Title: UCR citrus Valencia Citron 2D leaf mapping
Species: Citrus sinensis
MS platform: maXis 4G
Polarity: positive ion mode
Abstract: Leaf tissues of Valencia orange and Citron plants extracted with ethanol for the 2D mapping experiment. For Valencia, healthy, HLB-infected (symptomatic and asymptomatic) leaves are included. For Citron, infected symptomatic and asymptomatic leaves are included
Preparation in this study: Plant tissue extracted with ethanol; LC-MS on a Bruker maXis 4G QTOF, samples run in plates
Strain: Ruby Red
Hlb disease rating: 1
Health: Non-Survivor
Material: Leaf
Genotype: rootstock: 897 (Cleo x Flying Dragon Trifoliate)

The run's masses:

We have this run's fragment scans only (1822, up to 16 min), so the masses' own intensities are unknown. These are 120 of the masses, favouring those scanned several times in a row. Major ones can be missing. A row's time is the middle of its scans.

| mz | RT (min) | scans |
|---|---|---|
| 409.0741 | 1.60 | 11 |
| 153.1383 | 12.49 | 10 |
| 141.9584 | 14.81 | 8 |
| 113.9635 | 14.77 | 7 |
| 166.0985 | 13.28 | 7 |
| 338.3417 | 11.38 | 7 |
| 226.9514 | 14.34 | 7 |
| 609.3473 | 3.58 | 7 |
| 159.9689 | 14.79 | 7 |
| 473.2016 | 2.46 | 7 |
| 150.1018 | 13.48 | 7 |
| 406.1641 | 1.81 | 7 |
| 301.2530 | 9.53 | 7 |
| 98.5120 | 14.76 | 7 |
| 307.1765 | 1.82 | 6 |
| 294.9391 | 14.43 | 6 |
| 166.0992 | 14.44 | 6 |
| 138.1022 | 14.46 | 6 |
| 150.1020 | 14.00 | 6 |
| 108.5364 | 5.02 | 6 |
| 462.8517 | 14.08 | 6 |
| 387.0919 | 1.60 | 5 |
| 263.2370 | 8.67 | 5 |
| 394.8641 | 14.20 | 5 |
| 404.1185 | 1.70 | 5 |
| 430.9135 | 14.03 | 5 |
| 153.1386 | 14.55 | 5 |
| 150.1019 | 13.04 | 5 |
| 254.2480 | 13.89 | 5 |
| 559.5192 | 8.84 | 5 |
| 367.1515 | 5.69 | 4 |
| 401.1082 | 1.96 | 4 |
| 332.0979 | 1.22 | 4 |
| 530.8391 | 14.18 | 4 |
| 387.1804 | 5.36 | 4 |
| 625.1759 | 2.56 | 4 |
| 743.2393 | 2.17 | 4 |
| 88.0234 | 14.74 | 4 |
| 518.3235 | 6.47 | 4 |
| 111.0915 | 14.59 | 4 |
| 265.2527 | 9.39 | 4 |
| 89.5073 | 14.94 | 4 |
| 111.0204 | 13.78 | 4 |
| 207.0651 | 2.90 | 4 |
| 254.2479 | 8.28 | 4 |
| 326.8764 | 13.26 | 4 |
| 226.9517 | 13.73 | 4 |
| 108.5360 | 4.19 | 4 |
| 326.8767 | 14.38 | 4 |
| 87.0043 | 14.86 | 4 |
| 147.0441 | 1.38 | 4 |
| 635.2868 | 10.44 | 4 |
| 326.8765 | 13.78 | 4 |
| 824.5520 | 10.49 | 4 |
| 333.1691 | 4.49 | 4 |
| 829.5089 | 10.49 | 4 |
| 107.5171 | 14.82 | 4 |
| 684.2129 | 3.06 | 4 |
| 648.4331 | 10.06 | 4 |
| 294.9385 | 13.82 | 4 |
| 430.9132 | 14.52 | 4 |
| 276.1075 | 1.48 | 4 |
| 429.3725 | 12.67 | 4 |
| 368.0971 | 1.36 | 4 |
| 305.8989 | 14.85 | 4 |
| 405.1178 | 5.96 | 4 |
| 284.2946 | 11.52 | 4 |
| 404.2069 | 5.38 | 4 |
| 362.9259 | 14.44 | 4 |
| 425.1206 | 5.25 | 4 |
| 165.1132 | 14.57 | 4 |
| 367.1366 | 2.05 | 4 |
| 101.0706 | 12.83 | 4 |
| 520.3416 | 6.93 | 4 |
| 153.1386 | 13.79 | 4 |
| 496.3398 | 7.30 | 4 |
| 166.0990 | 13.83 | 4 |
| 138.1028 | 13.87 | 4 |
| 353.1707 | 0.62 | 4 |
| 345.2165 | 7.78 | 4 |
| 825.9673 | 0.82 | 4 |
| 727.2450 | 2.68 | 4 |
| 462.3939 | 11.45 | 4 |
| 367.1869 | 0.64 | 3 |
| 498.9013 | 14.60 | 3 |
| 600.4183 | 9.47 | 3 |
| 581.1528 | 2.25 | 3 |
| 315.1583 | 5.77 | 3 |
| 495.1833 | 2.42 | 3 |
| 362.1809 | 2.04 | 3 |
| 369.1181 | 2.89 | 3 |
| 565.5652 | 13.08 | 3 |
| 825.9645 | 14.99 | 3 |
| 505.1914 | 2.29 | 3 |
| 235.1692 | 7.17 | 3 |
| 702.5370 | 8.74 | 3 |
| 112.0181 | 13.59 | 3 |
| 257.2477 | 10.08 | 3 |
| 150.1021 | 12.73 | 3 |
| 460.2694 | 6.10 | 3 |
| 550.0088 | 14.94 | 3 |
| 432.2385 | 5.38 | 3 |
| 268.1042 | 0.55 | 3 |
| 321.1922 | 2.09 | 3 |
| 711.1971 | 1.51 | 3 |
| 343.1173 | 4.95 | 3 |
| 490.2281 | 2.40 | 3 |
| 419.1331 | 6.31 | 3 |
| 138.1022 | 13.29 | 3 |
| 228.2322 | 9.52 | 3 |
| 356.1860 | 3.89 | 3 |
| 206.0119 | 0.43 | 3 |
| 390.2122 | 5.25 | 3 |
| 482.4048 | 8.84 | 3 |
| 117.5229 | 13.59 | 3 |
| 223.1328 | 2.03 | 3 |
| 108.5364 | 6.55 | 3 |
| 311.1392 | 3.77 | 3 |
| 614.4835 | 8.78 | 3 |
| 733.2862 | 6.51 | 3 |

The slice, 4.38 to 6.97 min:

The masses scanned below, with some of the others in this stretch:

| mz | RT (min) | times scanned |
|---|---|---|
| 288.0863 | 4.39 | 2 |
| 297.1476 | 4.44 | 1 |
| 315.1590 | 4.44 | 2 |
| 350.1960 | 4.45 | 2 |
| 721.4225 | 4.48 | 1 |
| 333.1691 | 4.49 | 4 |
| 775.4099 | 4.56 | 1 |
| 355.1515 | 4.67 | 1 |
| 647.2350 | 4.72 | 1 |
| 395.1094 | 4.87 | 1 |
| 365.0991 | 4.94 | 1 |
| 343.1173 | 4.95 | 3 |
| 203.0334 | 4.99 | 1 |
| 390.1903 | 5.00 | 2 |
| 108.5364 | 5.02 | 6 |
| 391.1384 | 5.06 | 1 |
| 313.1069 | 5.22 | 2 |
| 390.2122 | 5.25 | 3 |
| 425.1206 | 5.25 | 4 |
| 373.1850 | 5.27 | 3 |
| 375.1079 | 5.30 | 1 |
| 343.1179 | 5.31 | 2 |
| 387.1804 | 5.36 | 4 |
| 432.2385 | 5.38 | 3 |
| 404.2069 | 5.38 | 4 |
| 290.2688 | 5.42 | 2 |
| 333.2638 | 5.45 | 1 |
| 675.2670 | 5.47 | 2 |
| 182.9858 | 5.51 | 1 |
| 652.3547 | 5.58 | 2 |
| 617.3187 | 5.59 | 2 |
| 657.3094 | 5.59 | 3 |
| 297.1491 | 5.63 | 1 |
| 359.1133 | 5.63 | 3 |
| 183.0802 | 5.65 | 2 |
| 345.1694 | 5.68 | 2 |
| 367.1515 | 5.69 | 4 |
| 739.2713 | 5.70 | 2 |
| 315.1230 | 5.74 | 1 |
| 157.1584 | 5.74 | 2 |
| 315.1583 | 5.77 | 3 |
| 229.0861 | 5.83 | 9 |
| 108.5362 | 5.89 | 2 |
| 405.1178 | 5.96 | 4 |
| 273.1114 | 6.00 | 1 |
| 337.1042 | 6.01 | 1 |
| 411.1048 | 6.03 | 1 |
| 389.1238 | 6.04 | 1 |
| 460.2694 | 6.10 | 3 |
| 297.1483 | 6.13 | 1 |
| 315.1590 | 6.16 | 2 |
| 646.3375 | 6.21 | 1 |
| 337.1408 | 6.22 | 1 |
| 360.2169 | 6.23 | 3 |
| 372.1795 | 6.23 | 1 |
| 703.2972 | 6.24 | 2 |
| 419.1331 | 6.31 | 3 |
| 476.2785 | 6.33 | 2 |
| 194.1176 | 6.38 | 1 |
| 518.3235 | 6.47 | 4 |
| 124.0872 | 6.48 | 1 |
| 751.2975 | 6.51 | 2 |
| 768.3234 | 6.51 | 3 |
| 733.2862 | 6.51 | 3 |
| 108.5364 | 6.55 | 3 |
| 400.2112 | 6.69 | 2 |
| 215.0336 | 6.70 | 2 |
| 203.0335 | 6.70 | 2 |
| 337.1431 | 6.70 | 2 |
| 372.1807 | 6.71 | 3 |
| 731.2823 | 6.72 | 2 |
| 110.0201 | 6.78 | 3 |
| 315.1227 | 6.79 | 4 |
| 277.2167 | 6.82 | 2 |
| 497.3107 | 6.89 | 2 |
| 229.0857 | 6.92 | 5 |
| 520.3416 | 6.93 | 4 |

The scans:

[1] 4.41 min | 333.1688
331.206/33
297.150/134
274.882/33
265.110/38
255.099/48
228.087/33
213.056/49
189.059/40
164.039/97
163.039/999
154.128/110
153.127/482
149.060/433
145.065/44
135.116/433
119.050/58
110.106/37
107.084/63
Ion formula probably C19H25O5+. Another ion of the same compound would help confirm this.
Assigned peaks:
  163.039 C9H7O3+ (C10H18O2 lost)
  153.127 C10H17O+ (C9H8O4 lost)
  149.060 C9H9O2+ (C10H16O3 lost)
  145.065 C10H9O+ (C9H16O4 lost)
  135.116 C10H15+ (C9H10O5 lost)

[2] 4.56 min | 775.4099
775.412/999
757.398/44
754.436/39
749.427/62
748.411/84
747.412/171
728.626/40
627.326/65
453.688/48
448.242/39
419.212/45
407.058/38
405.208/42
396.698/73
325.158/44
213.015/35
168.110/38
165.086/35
C38H56N8NaO8+; most likely C38H56N8O8 as [M+Na]+. No structure assigned. Likely class: Carboxylic acids and derivatives. Another ion of the same compound would help confirm this.
Assigned peaks:
  775.412 precursor
  757.398 C38H54N8NaO7+ (H2O lost)
  405.208 C15H29N6O7+
  168.110 C6H15N3NaO+

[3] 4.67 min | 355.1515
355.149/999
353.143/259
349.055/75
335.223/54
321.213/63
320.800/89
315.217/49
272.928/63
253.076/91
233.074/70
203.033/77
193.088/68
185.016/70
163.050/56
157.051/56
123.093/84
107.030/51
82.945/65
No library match. Formula: undetermined. Small ions: 157.051 C8H5N4+.

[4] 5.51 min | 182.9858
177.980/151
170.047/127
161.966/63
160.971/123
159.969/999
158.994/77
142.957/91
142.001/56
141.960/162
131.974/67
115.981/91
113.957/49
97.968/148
Likely inorganic or metal-containing ion.

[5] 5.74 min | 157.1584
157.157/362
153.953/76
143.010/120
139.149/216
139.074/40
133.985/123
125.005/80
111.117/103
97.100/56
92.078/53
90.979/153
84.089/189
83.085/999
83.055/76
[M+H]+ of C10H20O; a weak lead is Menthol(-), CC1CCC(C(C)C)C(O)C1 or something close to it. A better scan would help confirm this.
Possible structures for C10H20O [M+H]+ (probability):
  Menthol(-), CC1CCC(C(C)C)C(O)C1 0.39
  Carvomenthol, CC(C)C1CCC(C)C(O)C1 0.15
  3-[(3R)-3-methylcyclopentyl]butan-2-ol, CC1CCC(C(C)C(C)O)C1 0.03
  not listed 0.43
Assigned peaks:
  157.157 precursor
  111.117 C8H15+ (C2H6O lost)
  97.100 C7H13+ (C3H8O lost)
  83.085 C6H11+ (C4H10O lost)

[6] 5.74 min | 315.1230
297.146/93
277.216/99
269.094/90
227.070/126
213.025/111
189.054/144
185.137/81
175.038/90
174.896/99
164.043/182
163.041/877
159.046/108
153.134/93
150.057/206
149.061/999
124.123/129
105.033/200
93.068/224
Ion formula probably C18H19O5+.

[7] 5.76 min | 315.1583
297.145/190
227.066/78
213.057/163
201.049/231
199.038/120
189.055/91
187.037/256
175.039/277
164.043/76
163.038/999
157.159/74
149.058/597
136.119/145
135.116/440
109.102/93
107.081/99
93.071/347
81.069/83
Ion formula C19H23O4+; adduct and structure open. A better scan would help confirm this.

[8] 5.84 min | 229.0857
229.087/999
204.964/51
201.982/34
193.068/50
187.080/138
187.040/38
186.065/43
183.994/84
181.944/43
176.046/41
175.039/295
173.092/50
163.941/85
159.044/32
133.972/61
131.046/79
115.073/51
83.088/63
Ion formula probably C14H13O3+.

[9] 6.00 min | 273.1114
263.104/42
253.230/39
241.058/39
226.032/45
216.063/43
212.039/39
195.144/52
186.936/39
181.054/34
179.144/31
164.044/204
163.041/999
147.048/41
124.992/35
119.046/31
Ion formula probably C16H17O4+. A better scan would help confirm this. Some main peaks are unassigned, so the spectrum may be mixed.

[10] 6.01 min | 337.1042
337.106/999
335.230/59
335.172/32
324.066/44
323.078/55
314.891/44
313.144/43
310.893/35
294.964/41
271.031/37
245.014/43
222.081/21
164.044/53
Ion formula probably C18H18NaO5+. Another ion of the same compound would help confirm this.

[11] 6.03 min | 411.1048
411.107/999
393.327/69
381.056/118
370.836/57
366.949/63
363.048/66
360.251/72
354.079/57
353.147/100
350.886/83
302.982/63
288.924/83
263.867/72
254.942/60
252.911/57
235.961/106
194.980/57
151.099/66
Ion formula probably C20H20NaO8+.

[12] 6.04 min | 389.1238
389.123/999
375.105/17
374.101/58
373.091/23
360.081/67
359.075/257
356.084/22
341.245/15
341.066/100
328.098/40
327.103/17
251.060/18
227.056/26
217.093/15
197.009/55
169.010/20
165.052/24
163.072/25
C20H21O8+; most likely C20H20O8 as [M+H]+. No structure assigned. Likely class: Flavonoids. A better scan would help confirm this.
Possible structures for C20H20O8 [M+H]+ (probability):
  5-Demethylnobiletin, COc1ccc(-c2cc(=O)c3c(O)c(OC)c(OC)c(OC)c3o2)cc1OC 0.09
  UNII-8YB4C23QVN, COc1ccc(-c2cc(=O)c3c(OC)c(OC)c(O)c(OC)c3o2)cc1OC 0.08
  not listed 0.83
Assigned peaks:
  389.123 precursor
  373.091 C19H17O8+ (CH4 lost)
  359.075 C18H15O8+ (C2H6 lost)
  341.066 C18H13O7+
  197.009 C8H5O6+ (C12H16O2 lost)

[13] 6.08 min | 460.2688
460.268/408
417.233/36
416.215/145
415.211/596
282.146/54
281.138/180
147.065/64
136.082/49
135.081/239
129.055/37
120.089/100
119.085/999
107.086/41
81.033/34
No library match. Formula: undetermined. Precursor loses C2H7N to 415.211. Small ions: 147.065 C6H11O4+, 119.085 C9H11+.

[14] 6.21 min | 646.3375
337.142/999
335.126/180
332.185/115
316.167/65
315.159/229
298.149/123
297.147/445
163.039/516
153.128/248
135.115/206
Ion formula probably C38H48NO8+. Another ion of the same compound would help confirm this.
Assigned peaks:
  332.185 C19H26NO4+
  315.159 C19H23O4+
  297.147 C19H21O3+
  163.039 C9H7O3+
  153.128 C10H17O+

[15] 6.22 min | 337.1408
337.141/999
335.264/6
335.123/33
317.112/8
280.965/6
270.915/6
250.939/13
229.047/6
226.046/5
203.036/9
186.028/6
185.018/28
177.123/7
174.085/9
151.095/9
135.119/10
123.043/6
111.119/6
Ion formula C19H22NaO4+; adduct and structure open. Another ion of the same compound would help confirm this.

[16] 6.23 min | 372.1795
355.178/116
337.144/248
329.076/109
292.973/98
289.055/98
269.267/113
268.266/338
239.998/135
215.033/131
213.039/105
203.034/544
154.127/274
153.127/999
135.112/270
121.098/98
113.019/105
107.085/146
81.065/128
C21H26NO5+; most likely C21H22O5 as [M+NH4]+. No structure assigned. Likely class: Coumarins and derivatives. A better scan would help confirm this.
Possible structures for C21H22O5 [M+NH4]+ (probability):
  CC(=CCOc1c2occc2cc2ccc(=O)oc12)CCC(=O)C(C)C 0.14
  Epoxybergamottin, CC(=CCOc1c2ccoc2cc2oc(=O)ccc12)CCC1OC1(C)C 0.12
  CC(=CCOc1c2occc2cc2ccc(=O)oc12)CCC1OC1(C)C 0.04
  not listed 0.70
Assigned peaks:
  355.178 C21H25NO4+•
  215.033 C12H7O4+ (C9H19NO lost)
  203.034 C11H7O4+ (C10H19NO lost)
  153.127 C10H17O+
  107.085 C8H11+

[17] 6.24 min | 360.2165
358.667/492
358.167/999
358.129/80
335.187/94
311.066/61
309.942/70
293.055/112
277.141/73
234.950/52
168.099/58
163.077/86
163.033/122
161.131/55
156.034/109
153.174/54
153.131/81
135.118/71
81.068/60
Ion formula C21H30NO4+; adduct and structure open. A better scan would help confirm this. Some main peaks are unassigned, so the spectrum may be mixed.

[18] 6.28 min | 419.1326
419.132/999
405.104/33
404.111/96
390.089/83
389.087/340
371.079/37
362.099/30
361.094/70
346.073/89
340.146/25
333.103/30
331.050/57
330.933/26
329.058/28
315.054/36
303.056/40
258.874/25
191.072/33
Ion formula C21H23O9+; adduct and structure open. A better scan would help confirm this.

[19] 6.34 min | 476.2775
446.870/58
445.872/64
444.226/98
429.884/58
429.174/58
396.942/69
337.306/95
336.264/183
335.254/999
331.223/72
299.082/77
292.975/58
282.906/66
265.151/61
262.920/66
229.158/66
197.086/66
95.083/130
Ion formula probably C23H43NO7P+.

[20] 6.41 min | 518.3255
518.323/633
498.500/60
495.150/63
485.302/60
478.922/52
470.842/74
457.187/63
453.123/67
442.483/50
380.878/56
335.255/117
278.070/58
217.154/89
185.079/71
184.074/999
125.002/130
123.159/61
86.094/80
Ion formula C26H49NO7P+; adduct and structure open. A better scan would help confirm this.

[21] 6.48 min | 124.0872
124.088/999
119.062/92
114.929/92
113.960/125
Ion formula probably C6H10N3+. A better scan would help confirm this.

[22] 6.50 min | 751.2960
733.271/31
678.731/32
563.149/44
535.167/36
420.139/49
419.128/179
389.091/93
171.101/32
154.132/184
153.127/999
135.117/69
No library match. Formula: undetermined. Small ions: 153.127 C10H17O+, 135.117 C10H15+.

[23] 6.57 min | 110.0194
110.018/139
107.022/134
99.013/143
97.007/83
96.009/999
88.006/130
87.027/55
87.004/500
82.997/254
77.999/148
Likely inorganic or metal-containing ion. A better scan would help confirm this.

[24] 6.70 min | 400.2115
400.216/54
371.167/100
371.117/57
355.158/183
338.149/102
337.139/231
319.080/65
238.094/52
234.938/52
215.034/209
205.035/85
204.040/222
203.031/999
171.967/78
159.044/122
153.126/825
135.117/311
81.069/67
Ion formula probably C23H30NO5+. A better scan would help confirm this. Some main peaks are unassigned, so the spectrum may be mixed.

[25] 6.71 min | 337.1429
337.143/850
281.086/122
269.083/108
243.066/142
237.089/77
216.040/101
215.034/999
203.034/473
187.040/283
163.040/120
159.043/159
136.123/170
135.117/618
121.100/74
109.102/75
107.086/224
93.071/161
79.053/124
Ion formula probably C21H21O4+. A better scan would help confirm this.
Assigned peaks:
  337.143 precursor
  215.034 C12H7O4+ (C9H14 lost)
  203.034 C11H7O4+ (C10H14 lost)
  159.043 C10H7O2+ (C11H14O2 lost)
  135.117 C10H15+
  121.100 C9H13+
  109.102 C8H13+
  107.086 C8H11+
  93.071 C7H9+
  79.053 C6H7+

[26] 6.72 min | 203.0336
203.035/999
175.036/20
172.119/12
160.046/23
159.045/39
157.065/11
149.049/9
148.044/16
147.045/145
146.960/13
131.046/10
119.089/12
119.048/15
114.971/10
C11H7O4+; most likely C11H6O4 as [M+H]+. No structure assigned. Likely class: Coumarins and derivatives. A better scan would help confirm this.
Possible structures for C11H6O4 [M+H]+ (probability):
  Bergaptol, O=c1ccc2c(O)c3ccoc3cc2o1 0.09
  Isobergaptol, O=c1ccc2c(O)cc3occc3c2o1 0.08
  O=c1ccc2cc3c(cc2o1)OC1OC31 0.06
  Heratomol, O=c1ccc2cc(O)c3occc3c2o1 0.03
  not listed 0.74
Assigned peaks:
  203.035 precursor
  159.045 C10H7O2+ (CO2 lost)
  147.045 C9H7O2+ (C2O2 lost)

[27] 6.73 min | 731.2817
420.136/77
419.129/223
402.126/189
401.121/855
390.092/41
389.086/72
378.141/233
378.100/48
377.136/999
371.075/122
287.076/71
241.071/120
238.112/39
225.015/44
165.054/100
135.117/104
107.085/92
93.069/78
Ion formula probably C42H44NaO10+.
Assigned peaks:
  401.121 C19H22NaO8+
  389.086 C19H17O9+
  377.136 C21H22NaO5+
  371.075 C19H15O8+
  287.076 C12H15O8+
  241.071 C11H13O6+
  225.015 C11H6NaO4+
  165.054 C9H9O3+
  135.117 C10H15+
  107.085 C8H11+
  93.069 C7H9+

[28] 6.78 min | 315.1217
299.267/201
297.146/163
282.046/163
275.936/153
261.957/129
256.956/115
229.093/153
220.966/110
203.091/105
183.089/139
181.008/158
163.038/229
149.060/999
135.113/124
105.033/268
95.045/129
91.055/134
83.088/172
Ion formula probably C18H19O5+. A better scan would help confirm this. Some main peaks are unassigned, so the spectrum may be mixed.

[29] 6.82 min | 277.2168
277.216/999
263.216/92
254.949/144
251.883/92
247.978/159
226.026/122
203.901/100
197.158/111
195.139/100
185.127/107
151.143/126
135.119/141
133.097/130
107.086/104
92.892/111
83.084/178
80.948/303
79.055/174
Ion formula probably C18H29O2+. A better scan would help confirm this.

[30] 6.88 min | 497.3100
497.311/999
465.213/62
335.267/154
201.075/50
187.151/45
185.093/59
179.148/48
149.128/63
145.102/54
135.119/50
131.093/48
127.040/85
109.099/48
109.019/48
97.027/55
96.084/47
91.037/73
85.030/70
Ion formula probably C27H45O8+. A better scan would help confirm this.

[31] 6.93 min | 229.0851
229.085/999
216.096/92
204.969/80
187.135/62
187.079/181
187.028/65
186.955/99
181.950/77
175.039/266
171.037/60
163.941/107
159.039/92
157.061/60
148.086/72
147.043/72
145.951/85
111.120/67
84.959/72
Ion formula C14H13O3+; adduct and structure open. A better scan would help confirm this.

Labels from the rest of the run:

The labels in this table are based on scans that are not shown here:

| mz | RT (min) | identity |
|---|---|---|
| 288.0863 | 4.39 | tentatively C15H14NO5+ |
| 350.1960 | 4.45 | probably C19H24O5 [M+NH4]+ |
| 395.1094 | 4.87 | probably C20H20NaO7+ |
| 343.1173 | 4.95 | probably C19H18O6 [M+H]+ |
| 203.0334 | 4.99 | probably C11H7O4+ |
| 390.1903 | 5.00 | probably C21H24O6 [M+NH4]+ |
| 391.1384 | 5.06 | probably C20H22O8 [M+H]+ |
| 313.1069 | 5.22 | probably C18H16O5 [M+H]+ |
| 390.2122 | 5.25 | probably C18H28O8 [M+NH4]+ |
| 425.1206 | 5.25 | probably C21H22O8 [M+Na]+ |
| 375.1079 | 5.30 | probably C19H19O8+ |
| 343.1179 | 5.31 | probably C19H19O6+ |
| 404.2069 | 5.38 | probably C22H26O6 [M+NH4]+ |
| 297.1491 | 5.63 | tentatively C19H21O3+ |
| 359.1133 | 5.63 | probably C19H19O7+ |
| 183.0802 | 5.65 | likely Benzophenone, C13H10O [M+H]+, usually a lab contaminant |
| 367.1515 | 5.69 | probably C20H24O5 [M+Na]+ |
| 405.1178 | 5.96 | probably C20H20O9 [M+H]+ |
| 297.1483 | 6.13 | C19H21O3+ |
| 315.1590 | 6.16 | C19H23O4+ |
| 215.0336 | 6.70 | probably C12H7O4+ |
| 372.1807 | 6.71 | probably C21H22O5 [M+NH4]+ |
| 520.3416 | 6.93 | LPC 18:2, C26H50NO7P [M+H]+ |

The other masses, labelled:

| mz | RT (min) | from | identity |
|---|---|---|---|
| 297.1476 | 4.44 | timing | probably [M+H-2H2O]+ of the molecule that gives 350.1960 (C19H24O5) |
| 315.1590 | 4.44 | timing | probably [M+H-H2O]+ of the molecule that gives 350.1960 (C19H24O5) |
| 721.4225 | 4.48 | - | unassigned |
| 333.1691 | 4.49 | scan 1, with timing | probably [M+H]+ of the molecule that gives 350.1960 (C19H24O5) |
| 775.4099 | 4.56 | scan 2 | probably C38H56N8O8 [M+Na]+ |
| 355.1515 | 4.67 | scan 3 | unassigned |
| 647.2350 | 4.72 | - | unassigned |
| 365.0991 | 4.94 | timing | probably [M+Na]+ of the molecule that gives 343.1173 (C19H18O6) |
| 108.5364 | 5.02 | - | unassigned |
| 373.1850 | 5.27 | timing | probably [M+H]+ of the molecule that gives 390.2122 (C18H28O8) |
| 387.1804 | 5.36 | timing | probably [M+H]+ of the molecule that gives 404.2069 (C22H26O6) |
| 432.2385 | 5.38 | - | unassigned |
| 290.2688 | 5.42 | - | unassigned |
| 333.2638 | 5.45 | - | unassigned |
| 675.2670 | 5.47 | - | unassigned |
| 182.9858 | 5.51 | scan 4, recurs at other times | probably an inorganic or metal-containing ion (perhaps background, or a peak's tail) |
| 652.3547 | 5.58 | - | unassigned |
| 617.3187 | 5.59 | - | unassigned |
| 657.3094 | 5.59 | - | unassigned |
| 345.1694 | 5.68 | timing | probably [M+H]+ of the molecule that gives 367.1515 (C20H24O5) |
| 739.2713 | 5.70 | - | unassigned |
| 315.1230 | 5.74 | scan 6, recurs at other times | tentatively C18H19O5+ (perhaps background, or a peak's tail) |
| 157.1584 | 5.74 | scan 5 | tentatively Menthol(-) or an isomer, C10H20O [M+H]+ |
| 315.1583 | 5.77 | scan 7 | probably C19H23O4+ |
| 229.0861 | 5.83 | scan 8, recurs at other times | tentatively C14H13O3+ (perhaps background, or a peak's tail) |
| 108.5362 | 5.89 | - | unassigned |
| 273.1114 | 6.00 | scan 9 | tentatively C16H17O4+ (the spectrum may be mixed) |
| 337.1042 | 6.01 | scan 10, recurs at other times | tentatively C18H18NaO5+ (perhaps background, or a peak's tail) |
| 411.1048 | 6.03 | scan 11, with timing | probably [M+Na]+ of the molecule that gives 389.1238 (C20H20O8) |
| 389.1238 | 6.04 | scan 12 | probably C20H20O8 [M+H]+ |
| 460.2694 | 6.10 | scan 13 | unassigned |
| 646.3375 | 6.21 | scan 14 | tentatively C38H48NO8+ |
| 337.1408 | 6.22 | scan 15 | probably C19H22NaO4+ |
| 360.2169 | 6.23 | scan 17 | probably C21H30NO4+ (the spectrum may be mixed) |
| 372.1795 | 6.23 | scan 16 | probably C21H22O5 [M+NH4]+ |
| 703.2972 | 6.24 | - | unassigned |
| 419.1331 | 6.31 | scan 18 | probably C21H23O9+ |
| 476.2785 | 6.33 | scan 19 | tentatively C23H43NO7P+ |
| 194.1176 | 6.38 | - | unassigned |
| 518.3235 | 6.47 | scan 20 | probably C26H49NO7P+ |
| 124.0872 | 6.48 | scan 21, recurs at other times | tentatively C6H10N3+ (perhaps background, or a peak's tail) |
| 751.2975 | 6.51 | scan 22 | unassigned |
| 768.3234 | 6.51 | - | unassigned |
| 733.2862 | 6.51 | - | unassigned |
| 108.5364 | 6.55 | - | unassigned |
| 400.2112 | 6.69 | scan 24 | tentatively C23H30NO5+ (the spectrum may be mixed) |
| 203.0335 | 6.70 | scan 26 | probably C11H6O4 [M+H]+ |
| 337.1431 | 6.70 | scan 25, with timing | probably [M+H-H2O]+ of the molecule that gives 372.1807 (C21H22O5) |
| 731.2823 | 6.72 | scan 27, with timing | probably [2M+Na]+ of the molecule that gives 372.1807 (C21H22O5) |
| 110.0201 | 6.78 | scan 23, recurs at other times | probably an inorganic or metal-containing ion (perhaps background, or a peak's tail) |
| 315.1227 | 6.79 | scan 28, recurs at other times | tentatively C18H19O5+ (the spectrum may be mixed) (perhaps background, or a peak's tail) |
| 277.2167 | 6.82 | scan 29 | tentatively C18H29O2+ |
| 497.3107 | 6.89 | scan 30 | tentatively C27H45O8+ |
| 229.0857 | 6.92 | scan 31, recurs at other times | probably C14H13O3+ (perhaps background, or a peak's tail) |

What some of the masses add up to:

- At 4.45 min, 4 masses probably come from one molecule, C19H24O5: 350.1960 [M+NH4]+, 333.1691 [M+H]+, 315.1590 [M+H-H2O]+ and 297.1476 [M+H-2H2O]+.
- At 4.95 min, 2 masses probably come from one molecule, C19H18O6: 343.1173 [M+H]+ and 365.0991 [M+Na]+.
- At 5.25 min, 2 masses probably come from one molecule, C18H28O8: 390.2122 [M+NH4]+ and 373.1850 [M+H]+.
- At 5.38 min, 2 masses probably come from one molecule, C22H26O6: 404.2069 [M+NH4]+ and 387.1804 [M+H]+.
- At 5.69 min, 2 masses probably come from one molecule, C20H24O5: 367.1515 [M+Na]+ and 345.1694 [M+H]+.
- At 6.04 min, 2 masses probably come from one molecule, C20H20O8: 389.1238 [M+H]+ and 411.1048 [M+Na]+.
- At 6.71 min, 3 masses probably come from one molecule, C21H22O5: 372.1807 [M+NH4]+, 337.1431 [M+H-H2O]+ and 731.2823 [2M+Na]+.